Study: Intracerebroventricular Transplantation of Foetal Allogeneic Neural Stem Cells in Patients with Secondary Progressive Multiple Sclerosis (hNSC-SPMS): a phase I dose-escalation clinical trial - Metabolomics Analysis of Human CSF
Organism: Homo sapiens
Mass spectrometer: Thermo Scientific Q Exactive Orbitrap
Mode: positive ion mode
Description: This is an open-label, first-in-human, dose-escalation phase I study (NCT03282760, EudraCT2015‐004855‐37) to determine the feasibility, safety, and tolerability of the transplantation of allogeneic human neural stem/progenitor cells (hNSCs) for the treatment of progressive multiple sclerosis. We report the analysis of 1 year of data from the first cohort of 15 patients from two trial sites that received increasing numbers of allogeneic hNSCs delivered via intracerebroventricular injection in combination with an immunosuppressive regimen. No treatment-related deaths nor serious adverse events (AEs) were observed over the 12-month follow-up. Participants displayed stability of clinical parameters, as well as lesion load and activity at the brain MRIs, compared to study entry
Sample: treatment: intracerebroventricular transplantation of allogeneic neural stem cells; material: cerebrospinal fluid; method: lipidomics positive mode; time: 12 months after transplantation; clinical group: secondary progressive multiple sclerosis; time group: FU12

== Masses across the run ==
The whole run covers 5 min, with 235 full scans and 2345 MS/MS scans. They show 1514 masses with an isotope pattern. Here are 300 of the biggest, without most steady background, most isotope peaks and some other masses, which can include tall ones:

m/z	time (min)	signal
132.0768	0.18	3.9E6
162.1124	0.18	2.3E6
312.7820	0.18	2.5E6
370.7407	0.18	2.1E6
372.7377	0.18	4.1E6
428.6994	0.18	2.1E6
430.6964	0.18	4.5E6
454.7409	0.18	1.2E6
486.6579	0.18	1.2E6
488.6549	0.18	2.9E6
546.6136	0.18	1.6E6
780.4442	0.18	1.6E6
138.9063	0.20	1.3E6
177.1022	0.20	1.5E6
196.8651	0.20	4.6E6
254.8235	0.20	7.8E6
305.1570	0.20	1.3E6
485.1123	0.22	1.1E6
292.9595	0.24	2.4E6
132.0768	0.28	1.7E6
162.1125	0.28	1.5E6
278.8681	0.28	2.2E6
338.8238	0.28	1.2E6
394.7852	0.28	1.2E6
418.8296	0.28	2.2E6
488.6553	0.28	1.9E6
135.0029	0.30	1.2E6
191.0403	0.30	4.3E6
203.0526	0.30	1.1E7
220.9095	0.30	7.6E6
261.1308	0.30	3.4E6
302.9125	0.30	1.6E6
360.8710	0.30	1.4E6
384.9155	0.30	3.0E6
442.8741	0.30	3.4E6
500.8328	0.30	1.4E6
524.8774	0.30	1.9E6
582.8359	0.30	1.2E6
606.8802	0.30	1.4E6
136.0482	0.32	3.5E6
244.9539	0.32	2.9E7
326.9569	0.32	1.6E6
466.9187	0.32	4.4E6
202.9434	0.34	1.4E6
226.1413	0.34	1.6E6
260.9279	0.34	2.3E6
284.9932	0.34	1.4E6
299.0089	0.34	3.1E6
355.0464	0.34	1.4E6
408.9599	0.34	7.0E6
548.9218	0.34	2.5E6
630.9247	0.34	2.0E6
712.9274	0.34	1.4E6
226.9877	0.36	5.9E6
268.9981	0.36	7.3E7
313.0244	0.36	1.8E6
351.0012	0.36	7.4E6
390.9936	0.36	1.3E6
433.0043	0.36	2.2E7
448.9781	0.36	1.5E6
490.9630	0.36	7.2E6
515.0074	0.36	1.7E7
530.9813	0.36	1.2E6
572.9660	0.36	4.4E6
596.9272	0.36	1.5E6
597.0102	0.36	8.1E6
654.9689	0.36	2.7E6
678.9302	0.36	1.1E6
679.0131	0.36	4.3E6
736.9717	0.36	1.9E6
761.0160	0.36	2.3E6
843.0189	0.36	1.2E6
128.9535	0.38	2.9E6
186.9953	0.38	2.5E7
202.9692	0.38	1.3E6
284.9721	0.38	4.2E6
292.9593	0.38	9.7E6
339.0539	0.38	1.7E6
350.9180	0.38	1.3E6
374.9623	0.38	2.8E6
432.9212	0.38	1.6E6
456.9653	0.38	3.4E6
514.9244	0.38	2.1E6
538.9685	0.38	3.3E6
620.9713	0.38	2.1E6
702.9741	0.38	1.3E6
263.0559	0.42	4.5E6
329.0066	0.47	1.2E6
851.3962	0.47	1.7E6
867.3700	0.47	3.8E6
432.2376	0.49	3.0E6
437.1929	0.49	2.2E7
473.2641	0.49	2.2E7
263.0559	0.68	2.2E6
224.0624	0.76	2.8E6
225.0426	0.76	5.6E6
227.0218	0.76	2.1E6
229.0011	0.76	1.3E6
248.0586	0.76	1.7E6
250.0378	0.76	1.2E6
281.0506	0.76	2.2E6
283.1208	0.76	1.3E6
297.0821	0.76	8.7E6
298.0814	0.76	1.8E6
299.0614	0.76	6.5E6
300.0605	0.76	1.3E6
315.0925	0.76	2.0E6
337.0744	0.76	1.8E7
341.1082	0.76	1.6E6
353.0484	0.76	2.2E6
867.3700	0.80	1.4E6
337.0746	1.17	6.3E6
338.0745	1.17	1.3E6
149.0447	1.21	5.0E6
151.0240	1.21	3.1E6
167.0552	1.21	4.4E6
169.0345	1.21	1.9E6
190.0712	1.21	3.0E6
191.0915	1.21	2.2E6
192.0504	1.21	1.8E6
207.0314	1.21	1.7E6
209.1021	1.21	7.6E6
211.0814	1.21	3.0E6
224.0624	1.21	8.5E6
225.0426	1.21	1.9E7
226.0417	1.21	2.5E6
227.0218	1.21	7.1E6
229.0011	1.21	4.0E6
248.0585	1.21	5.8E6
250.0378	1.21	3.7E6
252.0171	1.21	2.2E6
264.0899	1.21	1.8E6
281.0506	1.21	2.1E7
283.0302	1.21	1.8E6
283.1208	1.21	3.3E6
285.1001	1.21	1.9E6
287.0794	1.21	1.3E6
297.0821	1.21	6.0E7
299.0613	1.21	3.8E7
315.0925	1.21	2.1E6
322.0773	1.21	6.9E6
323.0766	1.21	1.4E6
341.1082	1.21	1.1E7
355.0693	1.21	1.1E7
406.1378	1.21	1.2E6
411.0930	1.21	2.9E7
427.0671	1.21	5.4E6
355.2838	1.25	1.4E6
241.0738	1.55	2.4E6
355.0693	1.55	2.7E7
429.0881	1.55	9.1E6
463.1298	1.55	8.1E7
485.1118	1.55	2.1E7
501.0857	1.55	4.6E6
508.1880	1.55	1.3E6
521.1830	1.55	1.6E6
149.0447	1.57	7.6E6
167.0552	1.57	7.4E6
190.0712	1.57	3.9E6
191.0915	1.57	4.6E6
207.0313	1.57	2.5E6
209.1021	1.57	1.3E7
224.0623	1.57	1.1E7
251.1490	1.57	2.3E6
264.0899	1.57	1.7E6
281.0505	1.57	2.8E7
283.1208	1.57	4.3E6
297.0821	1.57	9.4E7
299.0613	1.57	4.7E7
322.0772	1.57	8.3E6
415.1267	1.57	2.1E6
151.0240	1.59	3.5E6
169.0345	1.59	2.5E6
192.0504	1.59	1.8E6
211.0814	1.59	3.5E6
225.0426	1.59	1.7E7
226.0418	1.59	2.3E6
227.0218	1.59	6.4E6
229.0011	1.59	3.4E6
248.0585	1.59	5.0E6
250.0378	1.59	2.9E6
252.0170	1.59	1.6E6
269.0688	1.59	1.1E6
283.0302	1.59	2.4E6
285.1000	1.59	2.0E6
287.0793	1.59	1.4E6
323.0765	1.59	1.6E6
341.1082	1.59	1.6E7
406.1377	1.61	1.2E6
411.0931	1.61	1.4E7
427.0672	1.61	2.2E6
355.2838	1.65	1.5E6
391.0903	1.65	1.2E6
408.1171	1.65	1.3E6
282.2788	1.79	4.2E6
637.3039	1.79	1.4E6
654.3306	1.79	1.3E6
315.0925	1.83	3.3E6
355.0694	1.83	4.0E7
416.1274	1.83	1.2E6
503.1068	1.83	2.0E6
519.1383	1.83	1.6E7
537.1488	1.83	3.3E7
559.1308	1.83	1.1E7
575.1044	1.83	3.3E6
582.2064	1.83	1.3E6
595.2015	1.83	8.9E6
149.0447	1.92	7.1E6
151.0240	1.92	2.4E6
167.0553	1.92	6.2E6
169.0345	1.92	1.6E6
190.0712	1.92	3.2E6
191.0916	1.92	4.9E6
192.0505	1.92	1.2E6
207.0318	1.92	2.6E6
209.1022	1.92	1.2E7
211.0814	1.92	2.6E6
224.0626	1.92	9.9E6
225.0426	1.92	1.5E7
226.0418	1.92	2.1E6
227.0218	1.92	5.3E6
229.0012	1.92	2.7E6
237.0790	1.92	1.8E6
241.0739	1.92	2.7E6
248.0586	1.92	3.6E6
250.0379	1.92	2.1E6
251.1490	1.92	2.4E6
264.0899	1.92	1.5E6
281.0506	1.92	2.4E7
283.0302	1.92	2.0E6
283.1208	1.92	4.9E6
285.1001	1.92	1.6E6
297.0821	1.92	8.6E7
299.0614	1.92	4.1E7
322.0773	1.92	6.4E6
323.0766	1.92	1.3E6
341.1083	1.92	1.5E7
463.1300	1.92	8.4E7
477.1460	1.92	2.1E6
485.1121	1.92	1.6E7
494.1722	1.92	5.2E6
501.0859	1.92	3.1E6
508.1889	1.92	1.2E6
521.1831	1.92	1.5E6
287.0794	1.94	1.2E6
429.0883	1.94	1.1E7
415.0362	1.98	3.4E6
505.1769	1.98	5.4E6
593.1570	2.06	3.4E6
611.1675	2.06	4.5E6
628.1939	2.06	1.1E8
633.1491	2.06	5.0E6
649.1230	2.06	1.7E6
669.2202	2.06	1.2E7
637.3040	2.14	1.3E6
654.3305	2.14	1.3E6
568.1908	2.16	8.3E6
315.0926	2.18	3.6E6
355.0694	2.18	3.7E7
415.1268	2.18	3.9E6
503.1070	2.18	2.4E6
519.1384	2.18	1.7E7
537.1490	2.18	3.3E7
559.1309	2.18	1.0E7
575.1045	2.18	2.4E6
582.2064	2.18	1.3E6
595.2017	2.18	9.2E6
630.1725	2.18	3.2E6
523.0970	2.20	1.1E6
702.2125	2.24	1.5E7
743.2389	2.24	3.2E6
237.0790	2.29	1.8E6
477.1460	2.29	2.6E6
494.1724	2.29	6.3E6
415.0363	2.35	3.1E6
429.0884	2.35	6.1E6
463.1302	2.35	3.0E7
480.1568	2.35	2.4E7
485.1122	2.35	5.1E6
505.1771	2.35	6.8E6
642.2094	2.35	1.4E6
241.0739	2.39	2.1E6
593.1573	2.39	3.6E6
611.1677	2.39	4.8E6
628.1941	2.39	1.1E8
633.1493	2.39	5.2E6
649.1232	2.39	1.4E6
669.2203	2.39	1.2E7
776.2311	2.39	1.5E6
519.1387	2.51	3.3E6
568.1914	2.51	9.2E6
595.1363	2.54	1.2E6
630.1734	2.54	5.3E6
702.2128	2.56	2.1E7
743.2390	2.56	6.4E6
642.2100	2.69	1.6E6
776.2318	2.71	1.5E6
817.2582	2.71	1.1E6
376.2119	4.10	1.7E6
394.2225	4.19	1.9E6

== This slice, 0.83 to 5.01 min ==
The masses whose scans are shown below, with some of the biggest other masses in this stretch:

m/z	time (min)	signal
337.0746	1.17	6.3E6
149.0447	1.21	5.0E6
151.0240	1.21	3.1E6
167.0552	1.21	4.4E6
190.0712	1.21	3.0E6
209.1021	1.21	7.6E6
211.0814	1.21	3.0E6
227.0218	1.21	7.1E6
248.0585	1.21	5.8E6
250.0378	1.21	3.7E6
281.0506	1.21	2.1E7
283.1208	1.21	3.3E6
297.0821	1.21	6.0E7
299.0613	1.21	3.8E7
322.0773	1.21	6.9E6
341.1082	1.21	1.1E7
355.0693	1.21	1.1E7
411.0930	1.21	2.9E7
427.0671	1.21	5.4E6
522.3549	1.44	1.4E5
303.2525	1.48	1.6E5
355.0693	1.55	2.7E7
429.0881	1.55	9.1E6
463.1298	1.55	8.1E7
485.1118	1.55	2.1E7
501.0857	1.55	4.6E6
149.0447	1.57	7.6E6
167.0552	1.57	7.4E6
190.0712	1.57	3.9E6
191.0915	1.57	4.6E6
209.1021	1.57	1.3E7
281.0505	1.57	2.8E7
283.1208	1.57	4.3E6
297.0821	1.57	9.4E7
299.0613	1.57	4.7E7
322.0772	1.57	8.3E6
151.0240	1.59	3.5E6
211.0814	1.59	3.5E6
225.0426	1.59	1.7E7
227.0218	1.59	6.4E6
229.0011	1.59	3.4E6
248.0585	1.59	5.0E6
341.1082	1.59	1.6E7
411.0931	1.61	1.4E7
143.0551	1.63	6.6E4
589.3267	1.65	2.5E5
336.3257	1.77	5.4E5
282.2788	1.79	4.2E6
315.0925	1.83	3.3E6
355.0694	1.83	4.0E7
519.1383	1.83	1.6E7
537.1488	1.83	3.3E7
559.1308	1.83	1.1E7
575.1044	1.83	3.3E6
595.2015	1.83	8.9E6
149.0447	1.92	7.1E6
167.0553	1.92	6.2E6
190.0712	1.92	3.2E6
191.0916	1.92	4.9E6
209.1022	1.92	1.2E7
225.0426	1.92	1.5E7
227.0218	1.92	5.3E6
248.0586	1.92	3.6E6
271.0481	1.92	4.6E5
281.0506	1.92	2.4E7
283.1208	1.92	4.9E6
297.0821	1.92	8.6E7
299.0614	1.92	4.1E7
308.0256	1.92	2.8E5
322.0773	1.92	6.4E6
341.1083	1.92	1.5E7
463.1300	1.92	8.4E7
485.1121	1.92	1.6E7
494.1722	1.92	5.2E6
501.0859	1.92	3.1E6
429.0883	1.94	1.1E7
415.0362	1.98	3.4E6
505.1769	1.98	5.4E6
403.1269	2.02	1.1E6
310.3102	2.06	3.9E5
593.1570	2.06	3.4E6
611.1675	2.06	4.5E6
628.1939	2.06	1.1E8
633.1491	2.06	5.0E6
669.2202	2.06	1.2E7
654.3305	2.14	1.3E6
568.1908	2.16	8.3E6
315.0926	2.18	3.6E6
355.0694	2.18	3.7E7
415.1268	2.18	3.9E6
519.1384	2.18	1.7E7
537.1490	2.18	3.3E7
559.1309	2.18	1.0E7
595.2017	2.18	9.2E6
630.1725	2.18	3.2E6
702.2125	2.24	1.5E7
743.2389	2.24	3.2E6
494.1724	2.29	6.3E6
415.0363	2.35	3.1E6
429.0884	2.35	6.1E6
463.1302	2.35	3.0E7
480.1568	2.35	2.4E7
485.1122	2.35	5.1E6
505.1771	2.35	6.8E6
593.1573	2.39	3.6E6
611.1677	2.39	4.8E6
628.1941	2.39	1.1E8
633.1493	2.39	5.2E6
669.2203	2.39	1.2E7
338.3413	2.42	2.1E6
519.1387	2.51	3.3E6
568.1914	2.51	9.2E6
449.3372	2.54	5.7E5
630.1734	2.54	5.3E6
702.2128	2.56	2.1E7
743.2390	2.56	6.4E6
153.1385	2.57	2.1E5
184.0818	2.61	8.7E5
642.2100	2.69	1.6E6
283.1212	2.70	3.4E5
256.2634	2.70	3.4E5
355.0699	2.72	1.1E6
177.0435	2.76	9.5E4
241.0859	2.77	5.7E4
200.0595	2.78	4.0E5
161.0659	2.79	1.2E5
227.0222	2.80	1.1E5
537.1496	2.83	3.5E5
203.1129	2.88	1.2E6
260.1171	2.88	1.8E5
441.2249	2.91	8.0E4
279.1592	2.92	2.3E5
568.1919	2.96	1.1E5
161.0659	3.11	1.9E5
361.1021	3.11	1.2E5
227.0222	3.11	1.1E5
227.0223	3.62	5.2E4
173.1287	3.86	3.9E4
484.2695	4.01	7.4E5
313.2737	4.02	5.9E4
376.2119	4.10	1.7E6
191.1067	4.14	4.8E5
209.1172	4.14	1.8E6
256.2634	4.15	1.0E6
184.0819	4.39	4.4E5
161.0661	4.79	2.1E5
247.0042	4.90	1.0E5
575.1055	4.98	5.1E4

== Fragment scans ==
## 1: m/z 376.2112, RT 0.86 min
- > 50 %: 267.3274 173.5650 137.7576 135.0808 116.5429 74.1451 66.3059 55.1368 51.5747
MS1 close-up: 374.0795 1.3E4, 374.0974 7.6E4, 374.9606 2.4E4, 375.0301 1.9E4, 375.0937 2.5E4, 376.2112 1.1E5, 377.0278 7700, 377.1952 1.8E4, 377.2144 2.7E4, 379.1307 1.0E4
Ion formula C21H30NO5+; adduct and structure open. This scan alone may not settle the call. Much of the strong signal is not assigned to this ion.

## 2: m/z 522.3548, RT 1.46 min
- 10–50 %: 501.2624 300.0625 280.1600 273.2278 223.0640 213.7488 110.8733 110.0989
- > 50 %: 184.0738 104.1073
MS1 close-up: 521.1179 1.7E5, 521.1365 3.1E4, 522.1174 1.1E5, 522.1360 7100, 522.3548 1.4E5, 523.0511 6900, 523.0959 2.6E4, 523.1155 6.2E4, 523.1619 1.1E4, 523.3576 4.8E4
Lipid: LPC 18:1 (C26H52NO7P, [M+H]+).
Fragment ions: 104.1073: C5H14NO+; 184.0738: C5H15NO4P+

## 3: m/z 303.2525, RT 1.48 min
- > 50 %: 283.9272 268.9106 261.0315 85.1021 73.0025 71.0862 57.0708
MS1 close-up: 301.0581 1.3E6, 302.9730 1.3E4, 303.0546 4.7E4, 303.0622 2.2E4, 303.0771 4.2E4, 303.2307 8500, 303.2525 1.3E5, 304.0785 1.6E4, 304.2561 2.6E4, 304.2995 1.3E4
Ion formula probably C17H35O4+. Much of the strong signal is not assigned to this ion. The spectrum may be mixed.

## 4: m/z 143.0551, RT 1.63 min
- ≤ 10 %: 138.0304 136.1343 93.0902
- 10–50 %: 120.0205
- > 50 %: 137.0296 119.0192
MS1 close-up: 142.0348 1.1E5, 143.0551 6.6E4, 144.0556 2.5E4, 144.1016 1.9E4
Likely magnesium adduct ion: MgC5H11O3+.

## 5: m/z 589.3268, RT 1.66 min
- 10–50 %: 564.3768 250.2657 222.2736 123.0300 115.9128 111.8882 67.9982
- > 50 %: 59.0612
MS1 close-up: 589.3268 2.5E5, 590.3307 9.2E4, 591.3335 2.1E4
Ranked ion formulas (unconfirmed): C35H45N2O6+, score 0.10. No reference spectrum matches.

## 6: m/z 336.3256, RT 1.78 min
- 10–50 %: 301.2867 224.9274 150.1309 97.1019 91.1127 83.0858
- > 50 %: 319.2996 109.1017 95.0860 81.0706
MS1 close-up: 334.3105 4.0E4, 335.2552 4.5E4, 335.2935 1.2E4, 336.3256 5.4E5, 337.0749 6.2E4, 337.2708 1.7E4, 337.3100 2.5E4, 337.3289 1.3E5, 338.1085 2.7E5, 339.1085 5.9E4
Ion formula C22H42NO+; adduct and structure open.
Fragment ions: 81.0706: C6H9+; 83.0858: C6H11+; 95.0860: C7H11+; 97.1019: C7H13+; 109.1017: C8H13+; 319.2996: C22H39O+ loss of NH3

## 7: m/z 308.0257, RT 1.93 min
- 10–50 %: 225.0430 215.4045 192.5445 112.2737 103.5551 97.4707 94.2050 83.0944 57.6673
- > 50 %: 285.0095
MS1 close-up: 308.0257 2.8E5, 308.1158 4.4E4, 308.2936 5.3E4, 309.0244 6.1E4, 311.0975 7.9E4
Reads as siloxane background ion.

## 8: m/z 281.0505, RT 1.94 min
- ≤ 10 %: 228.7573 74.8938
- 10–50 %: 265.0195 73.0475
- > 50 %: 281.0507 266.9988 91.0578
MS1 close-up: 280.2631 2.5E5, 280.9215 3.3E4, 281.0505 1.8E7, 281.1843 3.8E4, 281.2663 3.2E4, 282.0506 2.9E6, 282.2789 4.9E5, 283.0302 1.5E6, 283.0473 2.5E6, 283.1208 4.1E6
Reads as siloxane background ion.

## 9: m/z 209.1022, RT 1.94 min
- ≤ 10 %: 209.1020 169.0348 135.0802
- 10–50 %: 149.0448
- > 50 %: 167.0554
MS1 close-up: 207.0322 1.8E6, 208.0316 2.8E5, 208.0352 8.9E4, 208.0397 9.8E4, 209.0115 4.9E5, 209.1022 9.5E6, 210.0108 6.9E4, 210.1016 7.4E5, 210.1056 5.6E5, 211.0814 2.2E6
Ion formula probably C8H17O6+.
Candidates for C8H16O6 [M+H]+, with the chance of each: propan-2-yl (2S,3R,4R)-2,3,4,5-tetrahydroxypentanoate, CC(C)OC(=O)C(O)C(O)C(O)CO, p=0.19; other, p=0.81
Fragment ions: 149.0448: C5H9O5+ loss of C3H8O; 167.0554: C5H11O6+ loss of C3H6; 209.1020: precursor

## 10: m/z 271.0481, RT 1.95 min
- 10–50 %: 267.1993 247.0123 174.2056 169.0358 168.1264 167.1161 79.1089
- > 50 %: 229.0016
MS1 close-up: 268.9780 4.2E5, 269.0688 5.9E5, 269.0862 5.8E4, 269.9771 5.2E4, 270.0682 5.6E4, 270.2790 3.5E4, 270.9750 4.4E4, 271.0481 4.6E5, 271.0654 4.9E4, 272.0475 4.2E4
Ion formula probably C11H12ClN2O4+. Another ion of the same compound would help confirm this. Much of the strong signal is not assigned to this ion.

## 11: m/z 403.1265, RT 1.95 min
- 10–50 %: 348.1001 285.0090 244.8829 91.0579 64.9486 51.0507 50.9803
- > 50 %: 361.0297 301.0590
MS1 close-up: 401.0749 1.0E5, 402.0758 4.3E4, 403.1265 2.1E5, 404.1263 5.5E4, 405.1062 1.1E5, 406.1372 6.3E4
Ion formula probably C21H20N2NaO5+. This scan alone may not settle the call. Much of the strong signal is not assigned to this ion.

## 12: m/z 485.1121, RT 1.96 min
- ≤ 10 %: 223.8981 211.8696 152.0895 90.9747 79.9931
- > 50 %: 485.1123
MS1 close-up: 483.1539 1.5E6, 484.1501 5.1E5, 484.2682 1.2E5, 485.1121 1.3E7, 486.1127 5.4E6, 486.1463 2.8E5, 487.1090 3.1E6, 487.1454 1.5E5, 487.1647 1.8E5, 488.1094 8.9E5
Ion formula probably C23H21F3N2NaO3S+. Another ion of the same compound would help confirm this.

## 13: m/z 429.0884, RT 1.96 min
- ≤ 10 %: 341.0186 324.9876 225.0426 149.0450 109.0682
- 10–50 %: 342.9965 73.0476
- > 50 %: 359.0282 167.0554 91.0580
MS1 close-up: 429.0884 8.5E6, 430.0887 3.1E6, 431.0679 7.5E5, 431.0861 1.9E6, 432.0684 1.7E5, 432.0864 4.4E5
Reads as siloxane background ion.

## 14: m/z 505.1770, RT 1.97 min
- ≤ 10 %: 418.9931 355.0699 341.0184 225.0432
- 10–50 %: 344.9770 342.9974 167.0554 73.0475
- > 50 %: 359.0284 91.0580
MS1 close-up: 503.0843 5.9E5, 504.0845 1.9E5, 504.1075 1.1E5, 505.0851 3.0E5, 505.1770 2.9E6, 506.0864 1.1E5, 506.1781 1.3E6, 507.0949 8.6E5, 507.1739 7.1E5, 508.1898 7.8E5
Reads as siloxane background ion.

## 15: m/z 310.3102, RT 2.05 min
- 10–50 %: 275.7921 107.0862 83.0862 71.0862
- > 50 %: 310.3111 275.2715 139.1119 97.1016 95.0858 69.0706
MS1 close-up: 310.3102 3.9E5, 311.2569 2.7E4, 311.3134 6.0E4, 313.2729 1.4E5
Ion formula C20H40NO+; adduct and structure open.
Fragment ions: 69.0706: C5H9+; 71.0862: C5H11+; 83.0862: C6H11+; 95.0858: C7H11+; 97.1016: C7H13+; 107.0862: C8H11+; 139.1119: C9H15O+; 310.3111: precursor

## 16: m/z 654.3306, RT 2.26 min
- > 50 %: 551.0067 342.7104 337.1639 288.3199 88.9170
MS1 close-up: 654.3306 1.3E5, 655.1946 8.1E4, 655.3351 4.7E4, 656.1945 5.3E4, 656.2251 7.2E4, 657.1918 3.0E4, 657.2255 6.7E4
Ion formula probably C33H54NO8P2+. This scan alone may not settle the call. Much of the strong signal is not assigned to this ion.

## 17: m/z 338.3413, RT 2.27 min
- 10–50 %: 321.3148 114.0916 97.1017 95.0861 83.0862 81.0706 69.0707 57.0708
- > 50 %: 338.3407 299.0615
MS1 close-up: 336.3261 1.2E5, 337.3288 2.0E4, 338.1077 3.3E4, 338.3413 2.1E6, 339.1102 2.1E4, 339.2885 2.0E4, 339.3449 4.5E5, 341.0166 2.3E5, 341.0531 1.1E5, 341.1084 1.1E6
Ion C22H44NO+; neutral C22H43NO, RDBE 2; structure open.
Fragment ions: 57.0708: C4H9+; 69.0707: C5H9+; 81.0706: C6H9+; 83.0862: C6H11+; 95.0861: C7H11+; 97.1017: C7H13+; 114.0916: C6H12NO+; 321.3148: C22H41O+ loss of NH3; 338.3407: precursor

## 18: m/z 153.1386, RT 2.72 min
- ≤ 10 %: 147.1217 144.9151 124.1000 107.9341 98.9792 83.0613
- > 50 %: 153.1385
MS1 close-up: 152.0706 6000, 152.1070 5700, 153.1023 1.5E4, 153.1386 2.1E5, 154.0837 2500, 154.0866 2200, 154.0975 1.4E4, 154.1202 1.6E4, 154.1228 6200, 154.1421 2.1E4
Ion formula probably C9H17N2+.
Fragment ions: 83.0613: C4H7N2+ loss of C5H10; 153.1385: precursor

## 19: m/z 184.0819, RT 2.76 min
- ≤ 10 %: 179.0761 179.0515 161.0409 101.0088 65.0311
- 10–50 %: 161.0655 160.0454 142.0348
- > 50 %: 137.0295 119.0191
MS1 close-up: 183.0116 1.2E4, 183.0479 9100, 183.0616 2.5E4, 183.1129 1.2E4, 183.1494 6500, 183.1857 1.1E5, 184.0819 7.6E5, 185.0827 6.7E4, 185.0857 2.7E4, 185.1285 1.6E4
Likely magnesium adduct ion: MgC7H14NO3+.

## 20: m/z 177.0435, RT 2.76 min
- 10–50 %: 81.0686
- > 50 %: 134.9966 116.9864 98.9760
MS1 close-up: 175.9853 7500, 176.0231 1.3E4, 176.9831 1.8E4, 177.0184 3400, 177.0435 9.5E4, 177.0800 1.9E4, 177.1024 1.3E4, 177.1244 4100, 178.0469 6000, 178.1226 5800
Likely calcium adduct ion: CaC5H13O4+.

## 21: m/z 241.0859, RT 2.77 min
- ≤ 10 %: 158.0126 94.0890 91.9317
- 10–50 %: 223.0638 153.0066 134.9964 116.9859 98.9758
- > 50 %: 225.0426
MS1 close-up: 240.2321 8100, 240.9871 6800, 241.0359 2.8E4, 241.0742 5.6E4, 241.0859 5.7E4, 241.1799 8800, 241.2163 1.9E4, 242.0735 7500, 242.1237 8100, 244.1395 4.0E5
Likely calcium adduct ion: CaC9H17N2O3+. The spectrum may be mixed.

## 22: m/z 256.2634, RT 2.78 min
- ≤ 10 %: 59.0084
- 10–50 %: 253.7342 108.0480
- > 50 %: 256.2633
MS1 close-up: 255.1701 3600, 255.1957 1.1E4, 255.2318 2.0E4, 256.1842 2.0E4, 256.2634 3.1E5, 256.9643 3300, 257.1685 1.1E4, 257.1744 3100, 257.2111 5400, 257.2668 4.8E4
Ion formula probably C16H34NO+.

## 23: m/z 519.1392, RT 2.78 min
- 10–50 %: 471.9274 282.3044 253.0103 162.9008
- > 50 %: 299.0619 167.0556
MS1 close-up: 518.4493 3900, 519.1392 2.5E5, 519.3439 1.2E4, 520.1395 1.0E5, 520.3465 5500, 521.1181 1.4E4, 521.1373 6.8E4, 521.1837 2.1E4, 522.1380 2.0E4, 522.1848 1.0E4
Reads as siloxane background ion. This scan alone may not settle the call.

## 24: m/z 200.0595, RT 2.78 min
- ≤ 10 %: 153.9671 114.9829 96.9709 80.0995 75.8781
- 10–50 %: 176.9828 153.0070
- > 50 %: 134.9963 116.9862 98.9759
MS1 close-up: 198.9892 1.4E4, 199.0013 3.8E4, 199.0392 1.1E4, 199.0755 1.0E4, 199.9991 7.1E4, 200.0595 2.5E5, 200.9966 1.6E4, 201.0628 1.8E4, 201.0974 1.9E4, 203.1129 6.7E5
Likely calcium adduct ion: CaC8H13N2Na+.

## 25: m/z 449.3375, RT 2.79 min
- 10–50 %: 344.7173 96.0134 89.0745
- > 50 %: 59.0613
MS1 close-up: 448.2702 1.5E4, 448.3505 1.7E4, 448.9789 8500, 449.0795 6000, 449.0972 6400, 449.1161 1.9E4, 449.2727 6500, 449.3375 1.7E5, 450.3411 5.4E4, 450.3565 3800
Ion formula probably C26H45N2O4+. This scan alone may not settle the call.
Fragment ions: 59.0613: C2H7N2+

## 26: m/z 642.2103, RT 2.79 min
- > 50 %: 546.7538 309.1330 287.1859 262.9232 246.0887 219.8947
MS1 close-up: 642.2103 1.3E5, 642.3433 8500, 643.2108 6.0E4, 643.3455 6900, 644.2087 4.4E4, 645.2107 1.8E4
Reads as siloxane background ion. This scan alone may not settle the call.

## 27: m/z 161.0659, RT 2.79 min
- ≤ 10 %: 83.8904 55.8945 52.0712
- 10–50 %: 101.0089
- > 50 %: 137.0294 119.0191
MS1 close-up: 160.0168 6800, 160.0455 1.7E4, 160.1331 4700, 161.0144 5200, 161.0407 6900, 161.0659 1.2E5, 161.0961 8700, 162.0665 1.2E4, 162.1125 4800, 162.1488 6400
Likely magnesium adduct ion: MgC5H13O4+.

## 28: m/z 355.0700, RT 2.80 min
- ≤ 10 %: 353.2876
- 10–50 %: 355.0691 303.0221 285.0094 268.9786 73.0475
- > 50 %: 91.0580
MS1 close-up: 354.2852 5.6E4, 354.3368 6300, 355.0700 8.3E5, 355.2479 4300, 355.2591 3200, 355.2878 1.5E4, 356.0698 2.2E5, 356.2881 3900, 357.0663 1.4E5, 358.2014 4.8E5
Reads as siloxane background ion.

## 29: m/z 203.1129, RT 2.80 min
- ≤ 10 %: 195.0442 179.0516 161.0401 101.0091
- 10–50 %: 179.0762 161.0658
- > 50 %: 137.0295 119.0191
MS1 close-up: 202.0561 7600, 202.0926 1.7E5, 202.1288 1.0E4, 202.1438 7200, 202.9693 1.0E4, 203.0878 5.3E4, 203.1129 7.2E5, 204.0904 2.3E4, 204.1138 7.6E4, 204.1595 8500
Likely magnesium adduct ion: MgC8H19O4+.

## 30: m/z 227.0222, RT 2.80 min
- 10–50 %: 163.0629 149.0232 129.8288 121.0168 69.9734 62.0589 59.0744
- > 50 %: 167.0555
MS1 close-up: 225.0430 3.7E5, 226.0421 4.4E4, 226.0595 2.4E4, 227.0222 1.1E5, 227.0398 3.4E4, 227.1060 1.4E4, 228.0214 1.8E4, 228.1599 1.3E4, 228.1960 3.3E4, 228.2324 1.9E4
Reads as siloxane background ion.

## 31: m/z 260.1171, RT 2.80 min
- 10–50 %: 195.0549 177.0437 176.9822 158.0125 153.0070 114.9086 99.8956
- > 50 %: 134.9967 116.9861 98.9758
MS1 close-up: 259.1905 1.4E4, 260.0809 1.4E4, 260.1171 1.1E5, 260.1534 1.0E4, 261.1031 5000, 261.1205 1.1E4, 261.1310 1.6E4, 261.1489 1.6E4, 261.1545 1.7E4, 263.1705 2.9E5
Likely calcium adduct ion: CaC10H22NO4+.

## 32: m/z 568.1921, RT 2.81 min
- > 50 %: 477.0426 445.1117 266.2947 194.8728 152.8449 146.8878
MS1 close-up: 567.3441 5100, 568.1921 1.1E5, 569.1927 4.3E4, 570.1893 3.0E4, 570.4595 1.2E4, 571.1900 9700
Reads as siloxane background ion. This scan alone may not settle the call.

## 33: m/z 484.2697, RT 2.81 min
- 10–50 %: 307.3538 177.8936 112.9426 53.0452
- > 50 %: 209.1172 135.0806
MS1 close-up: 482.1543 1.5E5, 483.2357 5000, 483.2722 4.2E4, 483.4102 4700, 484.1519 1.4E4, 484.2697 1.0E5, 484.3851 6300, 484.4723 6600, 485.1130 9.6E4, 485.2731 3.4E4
Likely formula C28H34O6 ([M+NH4]+, ion C28H38NO6+). This scan alone may not settle the call.
Candidates for C28H34O6 [M+NH4]+, with the chance of each: CC(C)(c1ccc(OCC(O)CO)cc1)c1ccc(OCC(O)COCc2ccccc2)cc1 (in silico), p=0.20; other, p=0.80
Fragment ions: 135.0806: C9H11O+; 209.1172: C12H17O3+

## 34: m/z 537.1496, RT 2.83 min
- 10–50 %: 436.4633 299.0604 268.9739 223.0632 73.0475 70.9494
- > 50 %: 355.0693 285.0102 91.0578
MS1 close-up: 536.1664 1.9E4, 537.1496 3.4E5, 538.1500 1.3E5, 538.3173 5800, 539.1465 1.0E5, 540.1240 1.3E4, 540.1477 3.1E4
Reads as siloxane background ion.

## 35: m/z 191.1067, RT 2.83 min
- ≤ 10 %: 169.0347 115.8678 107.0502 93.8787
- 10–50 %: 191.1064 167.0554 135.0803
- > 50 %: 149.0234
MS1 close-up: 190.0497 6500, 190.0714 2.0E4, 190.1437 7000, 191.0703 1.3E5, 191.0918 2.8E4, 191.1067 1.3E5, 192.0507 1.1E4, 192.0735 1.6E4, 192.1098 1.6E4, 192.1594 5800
Ion formula C12H15O2+; adduct and structure open. Another ion of the same compound would help confirm this. Much of the strong signal is not assigned to this ion. The spectrum may be mixed.

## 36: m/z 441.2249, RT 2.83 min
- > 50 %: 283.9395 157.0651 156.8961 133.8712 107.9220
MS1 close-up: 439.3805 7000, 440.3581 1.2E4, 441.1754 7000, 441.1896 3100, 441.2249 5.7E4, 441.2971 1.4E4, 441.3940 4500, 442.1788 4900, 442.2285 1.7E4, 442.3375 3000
Ion formula probably C24H34NaO6+. Another ion of the same compound would help confirm this. Much of the strong signal is not assigned to this ion.

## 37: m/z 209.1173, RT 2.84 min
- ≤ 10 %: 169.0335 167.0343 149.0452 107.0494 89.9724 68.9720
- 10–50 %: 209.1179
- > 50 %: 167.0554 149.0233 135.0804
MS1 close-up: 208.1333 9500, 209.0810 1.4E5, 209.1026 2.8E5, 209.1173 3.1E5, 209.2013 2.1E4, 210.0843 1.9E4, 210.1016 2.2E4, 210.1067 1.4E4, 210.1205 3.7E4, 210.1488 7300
Ion formula C12H17O3+; adduct and structure open. Possibly formed in the source. Much of the strong signal is not assigned to this ion. The spectrum may be mixed.

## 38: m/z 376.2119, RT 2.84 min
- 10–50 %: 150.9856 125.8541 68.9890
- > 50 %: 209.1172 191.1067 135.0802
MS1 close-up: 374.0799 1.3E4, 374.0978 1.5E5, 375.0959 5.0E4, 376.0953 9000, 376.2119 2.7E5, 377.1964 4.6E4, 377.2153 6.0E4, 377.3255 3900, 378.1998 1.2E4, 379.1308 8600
Likely Bisphenol A (2,3-dihydroxypropyl) glycidyl ether, CC(C)(c1ccc(OCC(O)CO)cc1)c1ccc(OCC2CO2)cc1 (C21H26O5, [M+NH4]+).
Candidates for C21H26O5 [M+NH4]+, with the chance of each: Bisphenol A (2,3-dihydroxypropyl) glycidyl ether, CC(C)(c1ccc(OCC(O)CO)cc1)c1ccc(OCC2CO2)cc1, p=0.85; other, p=0.15
Fragment ions: 135.0802: C9H11O+; 191.1067: C12H15O2+; 209.1172: C12H17O3+

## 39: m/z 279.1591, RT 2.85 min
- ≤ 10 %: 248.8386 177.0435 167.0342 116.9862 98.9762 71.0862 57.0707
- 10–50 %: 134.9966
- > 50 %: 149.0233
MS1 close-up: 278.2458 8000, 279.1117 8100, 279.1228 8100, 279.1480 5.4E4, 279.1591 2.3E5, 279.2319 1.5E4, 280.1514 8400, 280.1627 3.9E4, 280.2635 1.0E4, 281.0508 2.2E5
Tentatively MEHP, CCCCC(CC)COC(=O)c1ccccc1C(=O)O (C16H22O4, [M+H]+).
Candidates for C16H22O4 [M+H]+, with the chance of each: MEHP, CCCCC(CC)COC(=O)c1ccccc1C(=O)O, p=0.55; Dibutyl phthalate, CCCCOC(=O)c1ccccc1C(=O)OCCCC, p=0.08; Octyl hydrogen phthalate, CCCCCCCCOC(=O)c1ccccc1C(=O)O, p=0.06; Diisobutyl phthalate, CC(C)COC(=O)c1ccccc1C(=O)OCC(C)C, p=0.04; other, p=0.27
Fragment ions: 71.0862: C5H11+; 149.0233: C8H5O3+

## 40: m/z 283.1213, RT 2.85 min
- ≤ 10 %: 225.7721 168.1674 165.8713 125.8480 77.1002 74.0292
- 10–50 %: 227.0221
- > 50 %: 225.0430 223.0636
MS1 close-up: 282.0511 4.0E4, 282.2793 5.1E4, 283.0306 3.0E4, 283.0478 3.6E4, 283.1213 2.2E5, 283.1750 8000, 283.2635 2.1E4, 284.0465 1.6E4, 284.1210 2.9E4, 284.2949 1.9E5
Reads as siloxane background ion.

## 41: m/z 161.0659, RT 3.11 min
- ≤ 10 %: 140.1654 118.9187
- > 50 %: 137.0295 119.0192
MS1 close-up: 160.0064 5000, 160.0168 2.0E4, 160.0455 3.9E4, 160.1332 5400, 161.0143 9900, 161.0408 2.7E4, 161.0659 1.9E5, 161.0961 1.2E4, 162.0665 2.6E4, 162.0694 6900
Likely magnesium adduct ion: MgC5H13O4+. This scan alone may not settle the call.

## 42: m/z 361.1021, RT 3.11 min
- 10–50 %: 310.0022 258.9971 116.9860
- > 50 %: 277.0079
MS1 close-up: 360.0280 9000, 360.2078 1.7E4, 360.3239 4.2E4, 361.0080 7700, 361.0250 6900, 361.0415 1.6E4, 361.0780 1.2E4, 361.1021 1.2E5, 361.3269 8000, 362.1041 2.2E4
Reads as metal adduct ion.

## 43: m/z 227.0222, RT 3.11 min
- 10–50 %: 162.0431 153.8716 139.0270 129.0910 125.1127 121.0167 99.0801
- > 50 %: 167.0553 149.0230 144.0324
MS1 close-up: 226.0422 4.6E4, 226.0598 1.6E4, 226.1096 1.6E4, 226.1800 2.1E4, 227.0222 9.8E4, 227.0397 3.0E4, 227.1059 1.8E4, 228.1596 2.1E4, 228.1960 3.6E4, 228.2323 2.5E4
Reads as siloxane background ion. The spectrum may be mixed.

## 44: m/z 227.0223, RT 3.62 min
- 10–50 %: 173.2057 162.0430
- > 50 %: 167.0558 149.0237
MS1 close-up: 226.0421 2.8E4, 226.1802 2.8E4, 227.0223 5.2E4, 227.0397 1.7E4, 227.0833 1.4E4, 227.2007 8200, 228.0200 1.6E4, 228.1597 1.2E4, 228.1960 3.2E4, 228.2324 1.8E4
Reads as siloxane background ion. The spectrum may be mixed.

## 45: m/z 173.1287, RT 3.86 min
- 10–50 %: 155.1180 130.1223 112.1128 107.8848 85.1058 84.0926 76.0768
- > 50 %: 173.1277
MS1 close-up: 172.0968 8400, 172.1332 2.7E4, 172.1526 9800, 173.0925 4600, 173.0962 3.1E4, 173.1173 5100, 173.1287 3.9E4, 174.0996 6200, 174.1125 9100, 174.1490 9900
Ion formula probably C8H17N2O2+. The call may need more than this one scan. The spectrum may be mixed.
Fragment ions: 76.0768: C3H10NO+ loss of C5H7NO; 112.1128: C7H14N+ loss of CH3NO2; 130.1223: C7H16NO+ loss of HNCO; 155.1180: C8H15N2O+ loss of H2O; 173.1277: precursor

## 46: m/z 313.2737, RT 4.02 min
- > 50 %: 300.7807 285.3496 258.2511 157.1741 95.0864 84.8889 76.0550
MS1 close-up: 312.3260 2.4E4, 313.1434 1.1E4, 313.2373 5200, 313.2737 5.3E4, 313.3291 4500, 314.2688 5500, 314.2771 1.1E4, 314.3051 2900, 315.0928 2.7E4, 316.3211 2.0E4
Ion formula probably C19H37O3+. Much of the strong signal is not assigned to this ion.

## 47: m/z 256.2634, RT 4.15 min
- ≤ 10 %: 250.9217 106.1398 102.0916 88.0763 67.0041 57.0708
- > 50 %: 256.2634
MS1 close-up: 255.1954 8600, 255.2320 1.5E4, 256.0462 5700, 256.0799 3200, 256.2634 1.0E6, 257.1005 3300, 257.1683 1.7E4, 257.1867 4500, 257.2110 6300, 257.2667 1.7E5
Ion formula C16H34NO+; adduct and structure open.
Candidates for C16H33NO [M+H]+, with the chance of each: 4-Dodecylmorpholine, CCCCCCCCCCCCN1CCOCC1, p=0.28; Palmitamide, CCCCCCCCCCCCCCCC(N)=O, p=0.13; other, p=0.59
Fragment ions: 57.0708: C4H9+; 88.0763: C4H10NO+; 102.0916: C5H12NO+; 256.2634: precursor

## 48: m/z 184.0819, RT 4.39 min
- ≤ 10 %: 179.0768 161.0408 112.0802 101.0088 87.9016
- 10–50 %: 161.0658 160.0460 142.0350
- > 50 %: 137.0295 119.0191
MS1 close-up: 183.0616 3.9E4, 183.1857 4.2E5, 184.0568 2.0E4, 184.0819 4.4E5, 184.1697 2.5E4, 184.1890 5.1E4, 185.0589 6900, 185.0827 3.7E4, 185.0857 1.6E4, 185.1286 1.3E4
Likely magnesium adduct ion: MgC7H14NO3+.

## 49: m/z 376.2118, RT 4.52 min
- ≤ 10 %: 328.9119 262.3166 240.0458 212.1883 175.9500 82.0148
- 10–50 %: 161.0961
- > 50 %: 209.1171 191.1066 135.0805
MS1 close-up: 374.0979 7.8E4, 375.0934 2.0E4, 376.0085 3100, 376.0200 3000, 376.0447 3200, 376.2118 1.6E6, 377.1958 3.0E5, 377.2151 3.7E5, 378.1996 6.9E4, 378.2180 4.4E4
Likely Bisphenol A (2,3-dihydroxypropyl) glycidyl ether, CC(C)(c1ccc(OCC(O)CO)cc1)c1ccc(OCC2CO2)cc1 (C21H26O5, [M+NH4]+).
Candidates for C21H26O5 [M+NH4]+, with the chance of each: Bisphenol A (2,3-dihydroxypropyl) glycidyl ether, CC(C)(c1ccc(OCC(O)CO)cc1)c1ccc(OCC2CO2)cc1, p=0.88; other, p=0.12
Fragment ions: 135.0805: C9H11O+; 161.0961: C11H13O+; 191.1066: C12H15O2+; 209.1171: C12H17O3+

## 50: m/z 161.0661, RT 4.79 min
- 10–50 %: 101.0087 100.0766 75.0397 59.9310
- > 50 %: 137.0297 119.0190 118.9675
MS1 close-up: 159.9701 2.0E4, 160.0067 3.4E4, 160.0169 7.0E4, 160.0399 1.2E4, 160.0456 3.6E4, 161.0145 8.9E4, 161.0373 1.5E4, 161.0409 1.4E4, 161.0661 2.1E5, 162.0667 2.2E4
Mass differences fit C3H6 to 119.0190. No confident formula. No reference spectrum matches.

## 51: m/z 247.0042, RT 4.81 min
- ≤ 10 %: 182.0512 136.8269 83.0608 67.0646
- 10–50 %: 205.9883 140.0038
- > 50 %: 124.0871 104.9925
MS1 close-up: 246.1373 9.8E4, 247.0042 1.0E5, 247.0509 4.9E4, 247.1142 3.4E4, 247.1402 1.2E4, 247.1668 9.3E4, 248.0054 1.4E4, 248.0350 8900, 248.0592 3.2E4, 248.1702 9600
No confident formula. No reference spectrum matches. The spectrum may be mixed.

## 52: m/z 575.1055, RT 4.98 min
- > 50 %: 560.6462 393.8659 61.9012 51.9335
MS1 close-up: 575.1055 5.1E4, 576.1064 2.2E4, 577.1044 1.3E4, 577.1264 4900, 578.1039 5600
Reads as inorganic or metal-containing ion.

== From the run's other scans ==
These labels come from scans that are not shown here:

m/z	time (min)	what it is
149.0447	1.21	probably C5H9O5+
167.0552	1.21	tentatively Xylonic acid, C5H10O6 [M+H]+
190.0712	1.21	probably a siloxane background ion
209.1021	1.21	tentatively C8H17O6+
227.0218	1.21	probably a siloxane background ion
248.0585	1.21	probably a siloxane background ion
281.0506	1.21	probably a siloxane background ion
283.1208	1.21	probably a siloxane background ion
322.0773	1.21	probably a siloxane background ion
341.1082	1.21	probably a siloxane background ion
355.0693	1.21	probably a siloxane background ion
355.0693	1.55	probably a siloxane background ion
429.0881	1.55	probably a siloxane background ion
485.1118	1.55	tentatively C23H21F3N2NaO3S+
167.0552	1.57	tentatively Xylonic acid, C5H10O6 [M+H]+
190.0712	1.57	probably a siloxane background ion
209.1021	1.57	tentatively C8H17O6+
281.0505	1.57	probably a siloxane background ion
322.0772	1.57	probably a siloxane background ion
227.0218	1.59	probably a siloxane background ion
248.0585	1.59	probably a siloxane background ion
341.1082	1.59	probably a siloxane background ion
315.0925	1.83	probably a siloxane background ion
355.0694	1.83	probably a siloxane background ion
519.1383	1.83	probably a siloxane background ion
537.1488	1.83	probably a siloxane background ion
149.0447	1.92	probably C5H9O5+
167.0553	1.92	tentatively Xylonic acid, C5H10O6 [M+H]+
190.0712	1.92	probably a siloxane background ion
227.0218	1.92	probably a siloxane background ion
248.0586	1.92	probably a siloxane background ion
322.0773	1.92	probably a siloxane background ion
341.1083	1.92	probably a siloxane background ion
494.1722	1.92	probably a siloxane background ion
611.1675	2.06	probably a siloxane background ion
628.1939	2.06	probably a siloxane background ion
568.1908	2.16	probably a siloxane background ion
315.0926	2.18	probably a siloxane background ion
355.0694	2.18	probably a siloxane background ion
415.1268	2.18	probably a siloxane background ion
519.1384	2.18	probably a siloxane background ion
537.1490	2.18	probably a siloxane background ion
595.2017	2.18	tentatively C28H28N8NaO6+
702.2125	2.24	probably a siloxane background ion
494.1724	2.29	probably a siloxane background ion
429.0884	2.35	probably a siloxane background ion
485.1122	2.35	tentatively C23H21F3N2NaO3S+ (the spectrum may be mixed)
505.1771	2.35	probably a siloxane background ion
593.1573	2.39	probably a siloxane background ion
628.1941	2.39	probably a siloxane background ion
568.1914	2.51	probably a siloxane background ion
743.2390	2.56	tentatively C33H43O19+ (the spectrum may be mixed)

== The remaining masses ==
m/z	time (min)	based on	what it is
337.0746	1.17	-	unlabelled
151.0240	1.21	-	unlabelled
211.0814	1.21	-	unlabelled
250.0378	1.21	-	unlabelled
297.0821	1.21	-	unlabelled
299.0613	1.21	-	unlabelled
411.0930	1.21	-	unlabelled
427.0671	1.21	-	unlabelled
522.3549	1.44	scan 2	LPC 18:1, C26H52NO7P [M+H]+
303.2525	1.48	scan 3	tentatively C17H35O4+ (the spectrum may be mixed)
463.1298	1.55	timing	probably [M+H]+ of the molecule that gives 485.1118 (tentatively C23H21F3N2O3S)
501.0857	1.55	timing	probably [M+K]+ of the molecule that gives 485.1118 (tentatively C23H21F3N2O3S)
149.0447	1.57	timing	probably [M+H-H2O]+ of the molecule that gives 167.0552 (tentatively Xylonic acid)
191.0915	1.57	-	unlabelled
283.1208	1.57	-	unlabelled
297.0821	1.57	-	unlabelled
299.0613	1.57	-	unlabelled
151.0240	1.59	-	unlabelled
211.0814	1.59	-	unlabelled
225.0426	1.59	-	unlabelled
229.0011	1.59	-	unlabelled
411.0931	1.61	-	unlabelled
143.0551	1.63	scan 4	probably a magnesium adduct ion
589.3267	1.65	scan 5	unlabelled
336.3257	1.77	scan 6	C22H42NO+
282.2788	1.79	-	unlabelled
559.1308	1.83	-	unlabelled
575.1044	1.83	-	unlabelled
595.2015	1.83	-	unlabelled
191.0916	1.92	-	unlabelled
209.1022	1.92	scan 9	tentatively C8H17O6+
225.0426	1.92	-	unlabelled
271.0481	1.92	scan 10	tentatively C11H12ClN2O4+ (the spectrum may be mixed)
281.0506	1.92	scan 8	probably a siloxane background ion
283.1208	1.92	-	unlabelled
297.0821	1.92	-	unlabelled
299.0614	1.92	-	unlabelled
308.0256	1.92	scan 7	probably a siloxane background ion
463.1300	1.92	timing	probably [M+H]+ of the molecule that gives 485.1121 (tentatively C23H21F3N2O3S)
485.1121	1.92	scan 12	tentatively C23H21F3N2NaO3S+, which with 463.1300 and 501.0859 fits [M+Na]+ of C23H21F3N2O3S
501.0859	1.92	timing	probably [M+K]+ of the molecule that gives 485.1121 (tentatively C23H21F3N2O3S)
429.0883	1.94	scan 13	probably a siloxane background ion
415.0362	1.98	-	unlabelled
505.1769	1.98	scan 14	probably a siloxane background ion
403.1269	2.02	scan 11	tentatively C21H20N2NaO5+ (the spectrum may be mixed)
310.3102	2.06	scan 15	C20H40NO+
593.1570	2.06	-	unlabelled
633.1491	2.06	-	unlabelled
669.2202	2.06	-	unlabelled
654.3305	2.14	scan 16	tentatively C33H54NO8P2+ (the spectrum may be mixed)
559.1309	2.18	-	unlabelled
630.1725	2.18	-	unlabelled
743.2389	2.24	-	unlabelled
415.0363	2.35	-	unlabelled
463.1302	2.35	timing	probably [M+H]+ of the molecule that gives 485.1122 (tentatively C23H21F3N2O3S)
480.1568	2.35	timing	probably [M+NH4]+ of the molecule that gives 485.1122 (tentatively C23H21F3N2O3S)
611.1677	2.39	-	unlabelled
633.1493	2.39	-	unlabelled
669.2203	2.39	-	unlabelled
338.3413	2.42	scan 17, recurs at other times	C22H44NO+ (perhaps background, or a peak's tail)
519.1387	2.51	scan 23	probably a siloxane background ion
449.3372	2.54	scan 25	tentatively C26H45N2O4+
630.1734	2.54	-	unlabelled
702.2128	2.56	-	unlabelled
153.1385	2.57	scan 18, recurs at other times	tentatively C9H17N2+ (perhaps background, or a peak's tail)
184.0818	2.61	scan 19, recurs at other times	probably a magnesium adduct ion (perhaps background, or a peak's tail)
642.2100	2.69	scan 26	probably a siloxane background ion
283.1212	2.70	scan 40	probably a siloxane background ion
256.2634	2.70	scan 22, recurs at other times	tentatively C16H34NO+ (perhaps background, or a peak's tail)
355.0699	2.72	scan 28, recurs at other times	probably a siloxane background ion (perhaps background, or a peak's tail)
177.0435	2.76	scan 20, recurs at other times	probably a calcium adduct ion (perhaps background, or a peak's tail)
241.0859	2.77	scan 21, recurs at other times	probably a calcium adduct ion (perhaps background, or a peak's tail)
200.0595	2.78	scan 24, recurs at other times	probably a calcium adduct ion (perhaps background, or a peak's tail)
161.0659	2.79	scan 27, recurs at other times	probably a magnesium adduct ion (perhaps background, or a peak's tail)
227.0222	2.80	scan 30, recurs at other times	probably a siloxane background ion (perhaps background, or a peak's tail)
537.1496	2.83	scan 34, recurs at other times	probably a siloxane background ion (perhaps background, or a peak's tail)
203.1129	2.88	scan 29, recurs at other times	probably a magnesium adduct ion (perhaps background, or a peak's tail)
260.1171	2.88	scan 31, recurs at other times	probably a calcium adduct ion (perhaps background, or a peak's tail)
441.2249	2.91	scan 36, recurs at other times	tentatively C24H34NaO6+ (the spectrum may be mixed) (perhaps background, or a peak's tail)
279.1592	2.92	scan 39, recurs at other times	tentatively MEHP, C16H22O4 [M+H]+, usually a lab contaminant (perhaps background, or a peak's tail)
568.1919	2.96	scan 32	probably a siloxane background ion
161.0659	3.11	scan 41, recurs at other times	probably a magnesium adduct ion (perhaps background, or a peak's tail)
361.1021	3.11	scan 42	probably a metal adduct ion
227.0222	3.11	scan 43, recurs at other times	probably a siloxane background ion (perhaps background, or a peak's tail)
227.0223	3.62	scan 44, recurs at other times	probably a siloxane background ion (perhaps background, or a peak's tail)
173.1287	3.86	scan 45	tentatively C8H17N2O2+ (the spectrum may be mixed)
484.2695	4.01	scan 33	probably C28H34O6 [M+NH4]+
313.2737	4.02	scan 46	tentatively C19H37O3+ (the spectrum may be mixed)
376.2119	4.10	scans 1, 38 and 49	likely Bisphenol A (2,3-dihydroxypropyl) glycidyl ether, C21H26O5 [M+NH4]+, usually a lab contaminant
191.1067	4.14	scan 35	probably C12H15O2+ (the spectrum may be mixed)
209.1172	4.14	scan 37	probably C12H17O3+ (the spectrum may be mixed)
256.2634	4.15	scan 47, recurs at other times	C16H34NO+ (perhaps background, or a peak's tail)
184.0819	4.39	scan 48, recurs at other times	probably a magnesium adduct ion (perhaps background, or a peak's tail)
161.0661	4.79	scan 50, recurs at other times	unlabelled (perhaps background, or a peak's tail)
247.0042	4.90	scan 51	unlabelled
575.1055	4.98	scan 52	probably an inorganic or metal-containing ion

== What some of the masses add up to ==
- At 1.55 min, 3 masses probably come from one molecule, C23H21F3N2O3S: 485.1118 [M+Na]+, 463.1298 [M+H]+ and 501.0857 [M+K]+.
- At 1.57 min, 2 masses probably come from one molecule, tentatively Xylonic acid (C5H10O6): 167.0552 [M+H]+ and 149.0447 [M+H-H2O]+.
- At 1.92 min, 3 masses probably come from one molecule, C23H21F3N2O3S: 485.1121 [M+Na]+, 463.1300 [M+H]+ and 501.0859 [M+K]+.
- At 2.35 min, 3 masses probably come from one molecule, C23H21F3N2O3S: 485.1122 [M+Na]+, 463.1302 [M+H]+ and 480.1568 [M+NH4]+.